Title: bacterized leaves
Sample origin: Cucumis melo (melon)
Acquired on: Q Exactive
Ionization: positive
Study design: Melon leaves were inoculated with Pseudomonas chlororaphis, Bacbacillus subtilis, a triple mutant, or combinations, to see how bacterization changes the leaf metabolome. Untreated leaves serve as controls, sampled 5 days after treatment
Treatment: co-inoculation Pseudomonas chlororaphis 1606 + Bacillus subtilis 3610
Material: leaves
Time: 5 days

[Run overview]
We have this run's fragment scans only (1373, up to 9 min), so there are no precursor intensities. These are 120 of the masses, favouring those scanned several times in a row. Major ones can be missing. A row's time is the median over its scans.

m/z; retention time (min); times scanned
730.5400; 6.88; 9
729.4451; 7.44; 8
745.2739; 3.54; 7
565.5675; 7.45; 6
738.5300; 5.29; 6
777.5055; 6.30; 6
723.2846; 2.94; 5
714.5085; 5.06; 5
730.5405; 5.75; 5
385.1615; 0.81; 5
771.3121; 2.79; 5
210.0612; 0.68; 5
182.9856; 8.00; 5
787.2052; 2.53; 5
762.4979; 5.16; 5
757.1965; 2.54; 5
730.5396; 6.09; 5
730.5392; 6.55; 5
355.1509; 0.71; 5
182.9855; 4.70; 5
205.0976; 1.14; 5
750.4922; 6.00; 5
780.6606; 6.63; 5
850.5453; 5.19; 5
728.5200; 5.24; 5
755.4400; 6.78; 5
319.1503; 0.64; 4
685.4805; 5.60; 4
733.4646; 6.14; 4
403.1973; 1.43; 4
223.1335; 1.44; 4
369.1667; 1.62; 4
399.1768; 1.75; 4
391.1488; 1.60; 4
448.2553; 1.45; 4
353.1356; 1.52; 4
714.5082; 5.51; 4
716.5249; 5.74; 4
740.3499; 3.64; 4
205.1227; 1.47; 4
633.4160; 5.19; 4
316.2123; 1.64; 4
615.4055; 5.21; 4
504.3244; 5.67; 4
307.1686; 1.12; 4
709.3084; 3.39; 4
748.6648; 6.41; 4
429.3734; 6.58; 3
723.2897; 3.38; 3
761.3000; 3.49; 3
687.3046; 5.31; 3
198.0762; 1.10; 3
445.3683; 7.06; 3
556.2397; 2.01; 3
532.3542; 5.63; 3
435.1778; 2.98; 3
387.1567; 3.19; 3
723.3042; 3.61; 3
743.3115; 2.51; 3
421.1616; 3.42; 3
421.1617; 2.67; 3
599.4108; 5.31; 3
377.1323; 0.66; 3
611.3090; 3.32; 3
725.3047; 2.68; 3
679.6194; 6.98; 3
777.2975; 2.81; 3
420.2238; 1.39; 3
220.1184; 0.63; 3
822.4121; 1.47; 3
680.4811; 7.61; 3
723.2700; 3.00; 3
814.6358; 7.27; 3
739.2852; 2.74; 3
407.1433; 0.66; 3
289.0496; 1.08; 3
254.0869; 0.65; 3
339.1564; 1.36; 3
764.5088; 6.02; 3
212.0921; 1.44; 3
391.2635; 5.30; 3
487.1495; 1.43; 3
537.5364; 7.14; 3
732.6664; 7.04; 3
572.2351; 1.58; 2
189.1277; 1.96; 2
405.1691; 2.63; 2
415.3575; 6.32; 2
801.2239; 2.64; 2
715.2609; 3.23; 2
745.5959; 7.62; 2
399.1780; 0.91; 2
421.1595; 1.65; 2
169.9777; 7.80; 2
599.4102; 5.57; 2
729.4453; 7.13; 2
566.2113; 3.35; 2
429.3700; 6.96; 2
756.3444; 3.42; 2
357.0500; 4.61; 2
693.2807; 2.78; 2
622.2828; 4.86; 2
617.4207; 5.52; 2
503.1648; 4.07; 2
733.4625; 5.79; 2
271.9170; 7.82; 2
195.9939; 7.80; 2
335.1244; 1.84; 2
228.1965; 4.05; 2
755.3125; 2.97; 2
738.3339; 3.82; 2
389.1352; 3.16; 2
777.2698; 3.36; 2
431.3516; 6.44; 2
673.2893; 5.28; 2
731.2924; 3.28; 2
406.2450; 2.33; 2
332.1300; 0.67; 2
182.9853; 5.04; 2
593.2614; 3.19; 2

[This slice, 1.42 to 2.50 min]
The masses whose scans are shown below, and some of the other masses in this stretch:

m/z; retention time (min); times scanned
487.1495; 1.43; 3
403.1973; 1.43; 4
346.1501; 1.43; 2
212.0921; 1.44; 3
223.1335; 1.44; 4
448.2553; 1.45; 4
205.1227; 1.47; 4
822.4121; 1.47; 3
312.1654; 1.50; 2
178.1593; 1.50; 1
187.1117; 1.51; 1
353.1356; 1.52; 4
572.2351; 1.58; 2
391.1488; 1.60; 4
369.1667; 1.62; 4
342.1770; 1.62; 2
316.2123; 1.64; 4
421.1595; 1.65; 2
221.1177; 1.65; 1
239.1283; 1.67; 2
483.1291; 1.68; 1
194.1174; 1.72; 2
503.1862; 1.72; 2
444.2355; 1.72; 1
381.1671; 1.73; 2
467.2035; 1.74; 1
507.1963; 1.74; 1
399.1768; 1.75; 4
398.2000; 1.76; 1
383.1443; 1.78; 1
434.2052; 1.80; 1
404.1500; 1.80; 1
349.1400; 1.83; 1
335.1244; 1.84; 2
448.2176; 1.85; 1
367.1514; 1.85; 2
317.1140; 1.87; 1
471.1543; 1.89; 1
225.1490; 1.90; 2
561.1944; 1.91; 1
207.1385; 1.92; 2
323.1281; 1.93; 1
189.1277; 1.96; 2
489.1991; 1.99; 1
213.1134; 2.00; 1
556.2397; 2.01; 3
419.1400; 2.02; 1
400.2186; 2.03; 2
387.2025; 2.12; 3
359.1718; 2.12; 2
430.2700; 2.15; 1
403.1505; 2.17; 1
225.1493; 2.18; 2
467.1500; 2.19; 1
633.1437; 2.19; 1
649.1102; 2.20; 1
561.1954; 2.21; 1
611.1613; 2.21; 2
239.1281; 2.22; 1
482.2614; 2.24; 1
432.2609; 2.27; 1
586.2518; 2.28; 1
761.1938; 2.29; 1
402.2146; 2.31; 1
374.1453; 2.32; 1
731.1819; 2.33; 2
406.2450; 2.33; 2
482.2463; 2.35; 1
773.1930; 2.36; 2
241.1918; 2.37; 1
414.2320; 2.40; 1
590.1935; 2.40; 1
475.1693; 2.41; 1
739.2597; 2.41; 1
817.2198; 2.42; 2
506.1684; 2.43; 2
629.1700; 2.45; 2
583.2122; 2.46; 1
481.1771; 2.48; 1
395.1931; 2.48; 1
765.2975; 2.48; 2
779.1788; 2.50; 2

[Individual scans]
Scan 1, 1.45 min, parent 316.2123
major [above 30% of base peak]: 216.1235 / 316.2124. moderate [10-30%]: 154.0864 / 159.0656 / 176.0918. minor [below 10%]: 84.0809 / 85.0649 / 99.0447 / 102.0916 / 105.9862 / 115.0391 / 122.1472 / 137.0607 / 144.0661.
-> Tentatively COC(=O)CCC(=O)OCCN1C(C)(C)CC(O)CC1(C)C (C16H29NO5, [M+H]+).
Annotated peaks: 316.2124 C16H30NO5+ (precursor); 216.1235 C10H18NO4+; 176.0918 C7H14NO4+; 159.0656 C7H11O4+; 154.0864 C8H12NO2+; 99.0447 C5H7O2+
Structure candidates for C16H29NO5 [M+H]+, most likely first: COC(=O)CCC(=O)OCCN1C(C)(C)CC(O)CC1(C)C (64%); C=C(CC(=O)OC)OOCCN1C(C)(C)CC(O)CC1(C)C (6%); COC(=O)CCC(=O)OCCN1C(C)(C)CCC(O)C1(C)C (3%); something else (27%)

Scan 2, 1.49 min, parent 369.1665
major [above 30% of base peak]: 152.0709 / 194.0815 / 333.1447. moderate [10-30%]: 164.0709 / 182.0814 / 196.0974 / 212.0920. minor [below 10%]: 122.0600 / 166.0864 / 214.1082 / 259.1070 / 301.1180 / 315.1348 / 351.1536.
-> Best ion formula, uncertain: C17H25N2O7+. This ion alone may not settle the call.
Annotated peaks: 333.1447 C17H21N2O5+; 301.1180 C16H17N2O4+; 259.1070 C14H15N2O3+; 214.1082 C10H16NO4+; 212.0920 C10H14NO4+; 196.0974 C10H14NO3+; 194.0815 C10H12NO3+; 182.0814 C9H12NO3+; 166.0864 C9H12NO2+; 164.0709 C9H10NO2+; 152.0709 C8H10NO2+; 122.0600 C7H8NO+

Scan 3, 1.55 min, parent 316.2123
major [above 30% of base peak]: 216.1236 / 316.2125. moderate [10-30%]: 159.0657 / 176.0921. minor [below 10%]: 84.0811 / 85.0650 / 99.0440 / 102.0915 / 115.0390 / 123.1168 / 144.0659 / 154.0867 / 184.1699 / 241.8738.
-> Tentatively COC(=O)CCC(=O)OCCN1C(C)(C)CC(O)CC1(C)C (C16H29NO5, [M+H]+).
Annotated peaks: 316.2125 C16H30NO5+ (precursor); 216.1236 C10H18NO4+; 176.0921 C7H14NO4+; 159.0657 C7H11O4+; 154.0867 C8H12NO2+; 115.0390 C5H7O3+; 102.0915 C5H12NO+; 85.0650 C5H9O+; 84.0811 C5H10N+
Structure candidates for C16H29NO5 [M+H]+, most likely first: COC(=O)CCC(=O)OCCN1C(C)(C)CC(O)CC1(C)C (66%); C=C(CC(=O)OC)OOCCN1C(C)(C)CC(O)CC1(C)C (6%); COC(=O)CCC(=O)OCCN1C(C)(C)CCC(O)C1(C)C (3%); something else (25%)

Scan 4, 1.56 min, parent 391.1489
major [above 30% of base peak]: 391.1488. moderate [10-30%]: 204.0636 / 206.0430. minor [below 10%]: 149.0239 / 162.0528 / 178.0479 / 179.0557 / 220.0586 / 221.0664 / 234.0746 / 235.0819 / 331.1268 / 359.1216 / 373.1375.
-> Precursor loses H2O to 373.1375, CH4O to 359.1216, C2H4O2 to 331.1268.

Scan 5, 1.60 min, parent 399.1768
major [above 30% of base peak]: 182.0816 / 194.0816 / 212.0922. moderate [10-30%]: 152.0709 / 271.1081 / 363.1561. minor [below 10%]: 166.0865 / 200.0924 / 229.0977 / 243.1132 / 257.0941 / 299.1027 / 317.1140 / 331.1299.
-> Best ion formula, uncertain: C18H27N2O8+.
Annotated peaks: 363.1561 C18H23N2O6+; 317.1140 C16H17N2O5+; 299.1027 C16H15N2O4+; 271.1081 C15H15N2O3+; 212.0922 C10H14NO4+; 194.0816 C10H12NO3+; 182.0816 C9H12NO3+; 166.0865 C9H12NO2+; 152.0709 C8H10NO2+

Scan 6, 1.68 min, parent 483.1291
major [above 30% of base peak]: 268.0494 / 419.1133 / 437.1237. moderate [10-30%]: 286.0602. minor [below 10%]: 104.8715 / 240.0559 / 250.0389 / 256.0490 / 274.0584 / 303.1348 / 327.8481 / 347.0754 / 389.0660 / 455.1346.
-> Precursor loses CH2O2 to 437.1237, CH2O2 + H2O to 419.1133. Candidate ion formulas, none certain: C17H27N2O12S+, score 0.46.

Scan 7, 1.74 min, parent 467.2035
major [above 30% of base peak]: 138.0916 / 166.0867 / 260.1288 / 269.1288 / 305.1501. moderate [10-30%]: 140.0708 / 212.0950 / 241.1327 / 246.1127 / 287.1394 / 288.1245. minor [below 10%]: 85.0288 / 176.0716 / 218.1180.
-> Best ion formula, uncertain: C22H31N2O9+.
Annotated peaks: 305.1501 C16H21N2O4+; 288.1245 C16H18NO4+; 287.1394 C16H19N2O3+; 269.1288 C16H17N2O2+; 260.1288 C15H18NO3+; 246.1127 C14H16NO3+; 218.1180 C13H16NO2+; 212.0950 C13H12N2O+•; 176.0716 C10H10NO2+; 166.0867 C9H12NO2+; 140.0708 C7H10NO2+; 138.0916 C8H12NO+; 85.0288 C4H5O2+

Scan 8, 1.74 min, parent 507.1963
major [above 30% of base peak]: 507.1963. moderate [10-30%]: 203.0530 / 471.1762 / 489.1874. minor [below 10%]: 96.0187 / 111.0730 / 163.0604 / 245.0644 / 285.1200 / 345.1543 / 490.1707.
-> C22H32N2NaO10+; most likely C22H32N2O10 as [M+Na]+. No structure assigned.
Annotated peaks: 507.1963 C22H32N2NaO10+ (precursor); 490.1707 C22H29NNaO10+; 345.1543 C16H25O8+; 245.0644 C8H14NaO7+; 203.0530 C6H12NaO6+; 163.0604 C6H11O5+

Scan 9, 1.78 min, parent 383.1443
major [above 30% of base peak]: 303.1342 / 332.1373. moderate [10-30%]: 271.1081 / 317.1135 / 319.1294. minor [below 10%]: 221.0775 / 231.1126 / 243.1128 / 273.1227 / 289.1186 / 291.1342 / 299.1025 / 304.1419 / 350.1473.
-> Candidate ion formulas, none certain: C17H23N2O8+, score 0.12.

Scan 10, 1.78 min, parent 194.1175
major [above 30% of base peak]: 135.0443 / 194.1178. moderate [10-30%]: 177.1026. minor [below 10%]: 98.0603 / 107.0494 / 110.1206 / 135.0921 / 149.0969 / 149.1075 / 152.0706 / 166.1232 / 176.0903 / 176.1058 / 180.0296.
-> The ion is C11H16NO2+. This scan alone may not settle the call.
Annotated peaks: 194.1178 C11H16NO2+ (precursor); 135.0443 C8H7O2+; 107.0494 C7H7O+; 98.0603 C5H8NO+

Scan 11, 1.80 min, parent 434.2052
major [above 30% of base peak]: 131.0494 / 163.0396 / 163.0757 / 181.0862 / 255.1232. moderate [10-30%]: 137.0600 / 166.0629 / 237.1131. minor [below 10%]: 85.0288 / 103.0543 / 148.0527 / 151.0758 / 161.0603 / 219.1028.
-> [M+NH4]+ of C19H28O10; a weak lead is COc1cc(C=CCO)ccc1OC(CO)COC1OC(CO)C(O)C(O)C1O or something close to it.
Annotated peaks: 255.1232 C13H19O5+; 237.1131 C13H17O4+; 219.1028 C13H15O3+; 181.0862 C10H13O3+; 166.0629 C9H10O3+•; 163.0757 C10H11O2+; 163.0396 C9H7O3+; 161.0603 C10H9O2+; 151.0758 C9H11O2+; 137.0600 C8H9O2+; 131.0494 C9H7O+; 103.0543 C8H7+; 85.0288 C4H5O2+
Structure candidates for C19H28O10 [M+NH4]+, most likely first: COc1cc(C=CCO)ccc1OC(CO)COC1OC(CO)C(O)C(O)C1O (28%); COc1cc(C=CCOC(CO)COC2OC(CO)C(O)C(O)C2O)ccc1O (13%); something else (59%)

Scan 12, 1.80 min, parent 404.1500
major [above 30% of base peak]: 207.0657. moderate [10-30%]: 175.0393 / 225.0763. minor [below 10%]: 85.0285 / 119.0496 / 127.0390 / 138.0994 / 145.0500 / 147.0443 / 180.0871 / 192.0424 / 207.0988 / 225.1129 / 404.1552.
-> Candidate ion formulas, none certain: C24H22NO5+, score 0.89. Assuming C24H22NO5+: fragments: 225.0763 C11H13O5+, 207.0657 C11H11O4+, 175.0393 C10H7O3+, 147.0443 C9H7O2+, 85.0285 C4H5O2+.

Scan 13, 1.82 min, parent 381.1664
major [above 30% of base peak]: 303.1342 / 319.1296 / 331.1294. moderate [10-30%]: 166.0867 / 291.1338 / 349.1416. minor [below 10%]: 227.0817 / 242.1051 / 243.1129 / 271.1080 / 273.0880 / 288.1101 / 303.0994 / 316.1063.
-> C18H25N2O7+; most likely C18H24N2O7 as [M+H]+. No structure assigned. This scan alone may not settle the call.
Annotated peaks: 331.1294 C17H19N2O5+; 319.1296 C16H19N2O5+; 303.1342 C16H19N2O4+; 291.1338 C15H19N2O4+; 166.0867 C9H12NO2+

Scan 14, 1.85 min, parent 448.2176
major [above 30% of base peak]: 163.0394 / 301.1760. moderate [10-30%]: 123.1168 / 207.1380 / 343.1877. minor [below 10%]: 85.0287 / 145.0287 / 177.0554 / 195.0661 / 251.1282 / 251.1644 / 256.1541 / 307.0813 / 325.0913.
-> Low-mass fragments fit 123.1168 C9H15+, 85.0287 C4H5O2+.

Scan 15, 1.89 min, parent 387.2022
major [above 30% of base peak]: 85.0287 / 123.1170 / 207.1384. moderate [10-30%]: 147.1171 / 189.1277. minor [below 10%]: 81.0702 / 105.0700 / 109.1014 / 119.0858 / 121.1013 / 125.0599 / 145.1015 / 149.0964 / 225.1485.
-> C19H31O8+; most likely C19H30O8 as [M+H]+. No structure assigned. Class: Prenol lipids.
Annotated peaks: 225.1485 C13H21O3+; 207.1384 C13H19O2+; 189.1277 C13H17O+; 149.0964 C10H13O+; 147.1171 C11H15+; 145.1015 C11H13+; 125.0599 C7H9O2+; 123.1170 C9H15+; 121.1013 C9H13+; 119.0858 C9H11+; 109.1014 C8H13+; 105.0700 C8H9+; 85.0287 C4H5O2+; 81.0702 C6H9+
Structure candidates for C19H30O8 [M+H]+, most likely first: CC(=O)C=C(O)C1=C(C)CC(OC2OC(CO)C(O)C(O)C2O)CC1(C)C (32%); CC(=O)C=CC12OC1(C)CC(OC1OC(CO)C(O)C(O)C1O)CC2(C)C (11%); Citroside A, CC(=O)C=C=C1C(C)(C)CC(O)CC1(C)OC1OC(CO)C(O)C(O)C1O (4%); something else (53%)

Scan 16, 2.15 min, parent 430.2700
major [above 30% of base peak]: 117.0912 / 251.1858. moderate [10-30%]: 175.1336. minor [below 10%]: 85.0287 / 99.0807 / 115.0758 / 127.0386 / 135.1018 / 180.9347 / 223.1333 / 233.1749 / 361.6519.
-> Low-mass fragments fit 117.0912 C6H13O2+, 85.0287 C4H5O2+. Candidate ion formulas, none certain: C20H42NNaO5P+, score 0.17.

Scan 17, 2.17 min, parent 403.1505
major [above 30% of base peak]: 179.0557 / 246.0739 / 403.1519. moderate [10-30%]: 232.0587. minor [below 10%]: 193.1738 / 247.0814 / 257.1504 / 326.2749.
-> Candidate ion formulas, none certain: C20H23N2O7+, score 0.81. The first would be C20H22N2O7 as [M+H]+. Assuming C20H23N2O7+: fragments: 247.0814 C10H15O7+, 179.0557 C6H11O6+.

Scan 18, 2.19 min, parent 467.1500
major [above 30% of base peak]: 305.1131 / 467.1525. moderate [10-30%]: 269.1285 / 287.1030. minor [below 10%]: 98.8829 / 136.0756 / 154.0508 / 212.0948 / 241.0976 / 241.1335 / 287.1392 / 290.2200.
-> Low-mass fragments fit 154.0508 C7H8NO3+. Candidate ion formulas, none certain: C17H27N2O13+, score 0.19.

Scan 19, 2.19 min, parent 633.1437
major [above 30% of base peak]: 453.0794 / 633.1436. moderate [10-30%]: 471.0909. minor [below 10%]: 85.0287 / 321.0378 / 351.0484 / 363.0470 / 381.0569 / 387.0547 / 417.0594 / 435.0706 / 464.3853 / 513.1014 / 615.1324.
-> [M+Na]+ of C27H30O16; a weak lead is Lutonarin, O=c1cc(-c2ccc(O)c(O)c2)oc2cc(OC3OC(CO)C(O)C(O)C3O)c(C3OC(CO)C(O)C(O)C3O)c(O)c12 or something close to it. Class: Flavonoids.
Annotated peaks: 633.1436 C27H30NaO16+ (precursor); 471.0909 C21H20NaO11+; 453.0794 C21H18NaO10+; 435.0706 C21H16NaO9+; 351.0484 C17H12NaO7+; 321.0378 C16H10NaO6+
Structure candidates for C27H30O16 [M+Na]+, most likely first: Lutonarin, O=c1cc(-c2ccc(O)c(O)c2)oc2cc(OC3OC(CO)C(O)C(O)C3O)c(C3OC(CO)C(O)C(O)C3O)c(O)c12 (20%); Meloside L, O=c1cc(-c2ccc(O)c(O)c2)oc2cc(O)c(C3OC(CO)C(O)C(O)C3OC3OC(CO)C(O)C(O)C3O)c(O)c12 (6%); 2''-O-Galactopyranosylorientin, O=c1cc(-c2ccc(O)c(O)c2)oc2c(C3OC(CO)C(O)C(O)C3OC3OC(CO)C(O)C(O)C3O)c(O)cc(O)c12 (4%); something else (70%)

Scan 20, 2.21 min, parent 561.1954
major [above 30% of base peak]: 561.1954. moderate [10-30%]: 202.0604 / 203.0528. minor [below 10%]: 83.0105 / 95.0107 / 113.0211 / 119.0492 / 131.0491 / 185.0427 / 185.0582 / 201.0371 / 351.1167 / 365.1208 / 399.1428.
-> [M+Na]+ of C26H34O12; a weak lead is COc1cc(C(OC2OC(CO)C(O)C(O)C2O)C(CO)Oc2ccc(C=CCO)cc2OC)ccc1O or something close to it. Class: Organooxygen compounds.
Annotated peaks: 561.1954 C26H34NaO12+ (precursor); 399.1428 C20H24NaO7+; 365.1208 C16H22NaO8+; 203.0528 C6H12NaO6+; 202.0604 C10H11NaO3+•; 201.0371 C6H10NaO6+; 185.0582 C10H10NaO2+; 185.0427 C6H10NaO5+; 131.0491 C9H7O+; 119.0492 C8H7O+; 113.0211 C3H6NaO3+; 95.0107 C3H4NaO2+; 83.0105 C2H4NaO2+
Structure candidates for C26H34O12 [M+Na]+, most likely first: COc1cc(C(OC2OC(CO)C(O)C(O)C2O)C(CO)Oc2ccc(C=CCO)cc2OC)ccc1O (23%); COc1ccc(C(OC2OC(CO)C(O)C(O)C2O)C(CO)Oc2ccc(C=CCO)cc2OC)cc1O (10%); Citrusin A, COc1cc(C=CCO)ccc1OC(CO)C(O)c1ccc(OC2OC(CO)C(O)C(O)C2O)c(OC)c1 (6%); COc1cc(C(O)C(COC2OC(CO)C(O)C(O)C2O)Oc2ccc(C=CCO)cc2OC)ccc1O (5%); something else (56%)

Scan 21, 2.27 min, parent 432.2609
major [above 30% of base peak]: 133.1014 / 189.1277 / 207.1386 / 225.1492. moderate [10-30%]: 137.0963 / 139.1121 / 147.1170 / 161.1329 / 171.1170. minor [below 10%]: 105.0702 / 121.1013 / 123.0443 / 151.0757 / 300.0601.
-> Low-mass fragments fit 171.1170 C13H15+, 161.1329 C12H17+, 147.1170 C11H15+, 139.1121 C9H15O+, 137.0963 C9H13O+, 133.1014 C10H13+, 123.0443 C7H7O2+, 121.1013 C9H13+, 105.0702 C8H9+. Candidate ion formulas, none certain: C21H38NO8+, score 0.45; C22H42NO3S2+, score 0.13.

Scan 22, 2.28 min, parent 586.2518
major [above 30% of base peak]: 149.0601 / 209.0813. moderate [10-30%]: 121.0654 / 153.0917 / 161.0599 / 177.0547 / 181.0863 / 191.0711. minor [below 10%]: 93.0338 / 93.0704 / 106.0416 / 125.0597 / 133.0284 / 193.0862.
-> [M+NH4]+ of C27H36O13; a weak lead is Citrusin B, COc1cc(C(O)C(CO)Oc2c(OC)cc(C=CCO)cc2OC)ccc1OC1OC(CO)C(O)C(O)C1O or something close to it.
Annotated peaks: 209.0813 C11H13O4+; 191.0711 C11H11O3+; 181.0863 C10H13O3+; 177.0547 C10H9O3+; 161.0599 C10H9O2+; 153.0917 C9H13O2+; 149.0601 C9H9O2+; 121.0654 C8H9O+; 93.0338 C6H5O+
Structure candidates for C27H36O13 [M+NH4]+, most likely first: Citrusin B, COc1cc(C(O)C(CO)Oc2c(OC)cc(C=CCO)cc2OC)ccc1OC1OC(CO)C(O)C(O)C1O (30%); Guaiacylglycerol beta-sinapyl ether 7-O-glucoside, COc1cc(C(OC2OC(CO)C(O)C(O)C2O)C(CO)Oc2c(OC)cc(C=CCO)cc2OC)ccc1O (11%); COc1cc(C(O)C(CO)Oc2c(OC)cc(C=CCOC3OC(CO)C(O)C(O)C3O)cc2OC)ccc1O (3%); something else (56%)

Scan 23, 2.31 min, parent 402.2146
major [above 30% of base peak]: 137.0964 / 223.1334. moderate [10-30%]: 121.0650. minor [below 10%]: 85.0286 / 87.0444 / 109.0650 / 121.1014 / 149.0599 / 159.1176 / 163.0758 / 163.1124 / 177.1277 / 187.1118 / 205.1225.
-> Low-mass fragments fit 137.0964 C9H13O+, 121.0650 C8H9O+, 109.0650 C7H9O+, 87.0444 C4H7O2+. Candidate ion formulas, none certain: C19H32NO8+, score 0.18.

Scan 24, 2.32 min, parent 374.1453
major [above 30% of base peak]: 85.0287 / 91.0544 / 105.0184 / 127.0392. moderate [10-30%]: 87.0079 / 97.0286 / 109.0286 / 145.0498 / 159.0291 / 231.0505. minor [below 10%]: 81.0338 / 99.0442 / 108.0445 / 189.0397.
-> [M+NH4]+ of C16H20O9; a weak lead is O=C(O)CC(=O)OCC1OC(OCc2ccccc2)C(O)C(O)C1O or something close to it. Class: Organooxygen compounds.
Annotated peaks: 231.0505 C9H11O7+; 159.0291 C6H7O5+; 145.0498 C6H9O4+; 127.0392 C6H7O3+; 109.0286 C6H5O2+; 105.0184 C3H5O4+; 99.0442 C5H7O2+; 97.0286 C5H5O2+; 91.0544 C7H7+; 87.0079 C3H3O3+; 85.0287 C4H5O2+; 81.0338 C5H5O+

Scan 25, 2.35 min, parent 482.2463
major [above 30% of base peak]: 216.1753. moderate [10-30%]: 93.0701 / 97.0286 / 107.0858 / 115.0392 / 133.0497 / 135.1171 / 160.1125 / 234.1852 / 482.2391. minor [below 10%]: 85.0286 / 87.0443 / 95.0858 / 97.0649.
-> Low-mass fragments fit 160.1125 C11H14N+, 135.1171 C10H15+, 115.0392 C5H7O3+, 107.0858 C8H11+, 97.0649 C6H9O+, 97.0286 C5H5O2+, 93.0701 C7H9+, 85.0286 C4H5O2+. Candidate ion formulas, none certain: C28H37NO4P+, score 0.19.

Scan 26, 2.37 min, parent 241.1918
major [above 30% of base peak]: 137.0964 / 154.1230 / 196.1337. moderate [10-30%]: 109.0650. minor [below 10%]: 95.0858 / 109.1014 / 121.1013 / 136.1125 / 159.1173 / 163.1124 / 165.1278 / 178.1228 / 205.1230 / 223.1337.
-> C13H25N2O2+; most likely C13H24N2O2 as [M+H]+. No structure assigned.
Annotated peaks: 196.1337 C11H18NO2+; 178.1228 C11H16NO+; 154.1230 C9H16NO+; 137.0964 C9H13O+; 136.1125 C9H14N+; 109.1014 C8H13+; 109.0650 C7H9O+

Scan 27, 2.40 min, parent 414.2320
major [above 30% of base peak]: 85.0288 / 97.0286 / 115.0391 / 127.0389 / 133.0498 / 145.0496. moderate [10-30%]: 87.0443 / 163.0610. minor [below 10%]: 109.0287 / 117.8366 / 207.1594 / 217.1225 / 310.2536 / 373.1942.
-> Candidate ion formulas, none certain: C21H36NO5S+, score 0.87. The first would be C21H35NO5S as [M+H]+. Assuming C21H36NO5S+: assigned product ions: 217.1225 C14H17O2+, 207.1594 C10H23O4+, 163.0610 C6H11O5+, 145.0496 C6H9O4+, 133.0498 C5H9O4+, 127.0389 C6H7O3+, 115.0391 C5H7O3+, 109.0287 C6H5O2+, 97.0286 C5H5O2+, 87.0443 C4H7O2+, 85.0288 C4H5O2+.

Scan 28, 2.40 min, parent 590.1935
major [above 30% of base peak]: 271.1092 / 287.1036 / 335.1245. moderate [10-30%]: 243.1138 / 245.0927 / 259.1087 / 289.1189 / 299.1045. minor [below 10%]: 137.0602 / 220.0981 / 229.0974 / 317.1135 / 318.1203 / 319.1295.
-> Low-mass fragments fit 137.0602 C8H9O2+. Candidate ion formulas, none certain: C34H28N3O7+, score 0.13.

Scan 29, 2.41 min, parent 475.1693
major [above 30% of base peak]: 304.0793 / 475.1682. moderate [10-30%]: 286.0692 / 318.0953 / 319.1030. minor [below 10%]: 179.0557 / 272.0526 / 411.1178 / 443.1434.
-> Candidate ion formulas, none certain: C21H28N2NaO9+, score 0.43.

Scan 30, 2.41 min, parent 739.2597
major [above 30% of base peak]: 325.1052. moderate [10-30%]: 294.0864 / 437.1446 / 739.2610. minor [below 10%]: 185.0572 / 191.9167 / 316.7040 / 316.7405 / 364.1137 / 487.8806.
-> Candidate ion formulas, none certain: C36H44NaO15+, score 0.29.

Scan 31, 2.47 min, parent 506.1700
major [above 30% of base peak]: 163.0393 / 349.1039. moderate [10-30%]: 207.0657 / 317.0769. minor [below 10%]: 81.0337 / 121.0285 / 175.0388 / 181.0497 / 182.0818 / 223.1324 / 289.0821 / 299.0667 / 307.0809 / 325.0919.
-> Candidate ion formulas, none certain: C23H29N3O8P+, score 0.20; C21H32NO11S+, score 0.18.

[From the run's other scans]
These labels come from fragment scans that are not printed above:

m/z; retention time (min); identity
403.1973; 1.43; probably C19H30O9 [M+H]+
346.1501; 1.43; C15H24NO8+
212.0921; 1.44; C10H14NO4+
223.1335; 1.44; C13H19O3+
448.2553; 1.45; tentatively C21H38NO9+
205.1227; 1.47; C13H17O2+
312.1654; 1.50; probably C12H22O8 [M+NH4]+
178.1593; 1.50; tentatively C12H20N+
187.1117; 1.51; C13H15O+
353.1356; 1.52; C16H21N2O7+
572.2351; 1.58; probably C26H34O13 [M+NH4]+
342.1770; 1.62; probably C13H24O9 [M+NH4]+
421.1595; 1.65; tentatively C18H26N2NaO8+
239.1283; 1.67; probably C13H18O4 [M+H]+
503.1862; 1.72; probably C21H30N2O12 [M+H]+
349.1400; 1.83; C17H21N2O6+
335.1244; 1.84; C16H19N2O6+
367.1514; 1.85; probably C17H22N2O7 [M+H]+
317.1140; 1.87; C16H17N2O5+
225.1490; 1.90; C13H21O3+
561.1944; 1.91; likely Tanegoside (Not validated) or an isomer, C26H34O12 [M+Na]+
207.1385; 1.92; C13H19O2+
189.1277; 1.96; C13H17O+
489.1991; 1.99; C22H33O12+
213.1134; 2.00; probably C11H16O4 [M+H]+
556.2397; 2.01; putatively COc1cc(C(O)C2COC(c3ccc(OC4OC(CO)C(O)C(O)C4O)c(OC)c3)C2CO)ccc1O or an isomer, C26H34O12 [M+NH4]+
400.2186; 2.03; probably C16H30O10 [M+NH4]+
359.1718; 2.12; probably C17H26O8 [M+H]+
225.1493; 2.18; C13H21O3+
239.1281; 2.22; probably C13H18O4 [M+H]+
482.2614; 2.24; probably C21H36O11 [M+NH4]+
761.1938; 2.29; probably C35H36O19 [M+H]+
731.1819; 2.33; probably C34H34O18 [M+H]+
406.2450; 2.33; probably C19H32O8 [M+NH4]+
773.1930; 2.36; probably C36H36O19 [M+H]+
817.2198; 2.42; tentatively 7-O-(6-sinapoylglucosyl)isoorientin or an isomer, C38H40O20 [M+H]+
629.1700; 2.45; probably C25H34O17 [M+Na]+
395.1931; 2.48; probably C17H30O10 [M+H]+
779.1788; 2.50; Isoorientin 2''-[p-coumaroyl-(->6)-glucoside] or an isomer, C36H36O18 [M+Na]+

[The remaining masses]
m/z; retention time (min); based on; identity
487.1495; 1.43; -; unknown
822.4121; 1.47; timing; probably [2M+NH4]+ of the molecule that gives 403.1973 (C19H30O9)
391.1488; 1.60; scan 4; unknown
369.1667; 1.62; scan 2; tentatively C17H25N2O7+
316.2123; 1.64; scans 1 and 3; tentatively COC(=O)CCC(=O)OCCN1C(C)(C)CC(O)CC1(C)C, C16H29NO5 [M+H]+, usually a lab contaminant
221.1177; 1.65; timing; probably [M+H-H2O]+ of the molecule that gives 239.1283 (C13H18O4)
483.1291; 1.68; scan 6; unknown
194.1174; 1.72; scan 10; probably C11H16NO2+
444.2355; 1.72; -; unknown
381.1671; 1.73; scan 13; probably C18H24N2O7 [M+H]+
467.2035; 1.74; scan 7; tentatively C22H31N2O9+
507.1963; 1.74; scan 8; probably C22H32N2O10 [M+Na]+
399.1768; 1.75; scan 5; tentatively C18H27N2O8+
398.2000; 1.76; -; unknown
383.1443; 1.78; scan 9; unknown
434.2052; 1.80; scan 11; tentatively COc1cc(C=CCO)ccc1OC(CO)COC1OC(CO)C(O)C(O)C1O or an isomer, C19H28O10 [M+NH4]+
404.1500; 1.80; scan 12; unknown
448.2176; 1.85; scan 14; unknown
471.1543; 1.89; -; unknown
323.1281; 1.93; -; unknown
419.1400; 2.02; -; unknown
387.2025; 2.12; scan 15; probably C19H30O8 [M+H]+
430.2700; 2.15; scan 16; unknown
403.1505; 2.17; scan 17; unknown
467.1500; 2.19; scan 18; unknown
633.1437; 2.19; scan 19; tentatively Lutonarin or an isomer, C27H30O16 [M+Na]+
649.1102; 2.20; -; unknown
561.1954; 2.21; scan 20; tentatively COc1cc(C(OC2OC(CO)C(O)C(O)C2O)C(CO)Oc2ccc(C=CCO)cc2OC)ccc1O or an isomer, C26H34O12 [M+Na]+
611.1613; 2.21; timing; probably [M+H]+ of the molecule that gives 633.1437 (tentatively Lutonarin or an isomer)
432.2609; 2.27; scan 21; unknown
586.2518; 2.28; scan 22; tentatively Citrusin B or an isomer, C27H36O13 [M+NH4]+
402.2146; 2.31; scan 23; unknown
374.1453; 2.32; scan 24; tentatively O=C(O)CC(=O)OCC1OC(OCc2ccccc2)C(O)C(O)C1O or an isomer, C16H20O9 [M+NH4]+
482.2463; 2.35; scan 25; unknown
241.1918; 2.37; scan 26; probably C13H24N2O2 [M+H]+
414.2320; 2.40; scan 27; unknown
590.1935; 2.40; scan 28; unknown
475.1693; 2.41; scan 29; unknown
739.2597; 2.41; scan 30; unknown
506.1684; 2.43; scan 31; unknown
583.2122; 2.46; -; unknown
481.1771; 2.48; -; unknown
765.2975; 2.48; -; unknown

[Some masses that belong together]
- At 1.43 min, 2 masses probably come from one molecule, C19H30O9: 403.1973 [M+H]+ and 822.4121 [2M+NH4]+.
- At 1.67 min, 2 masses probably come from one molecule, C13H18O4: 239.1283 [M+H]+ and 221.1177 [M+H-H2O]+.
- At 2.19 min, 2 masses probably come from one molecule, tentatively Lutonarin or an isomer (C27H30O16): 633.1437 [M+Na]+ and 611.1613 [M+H]+.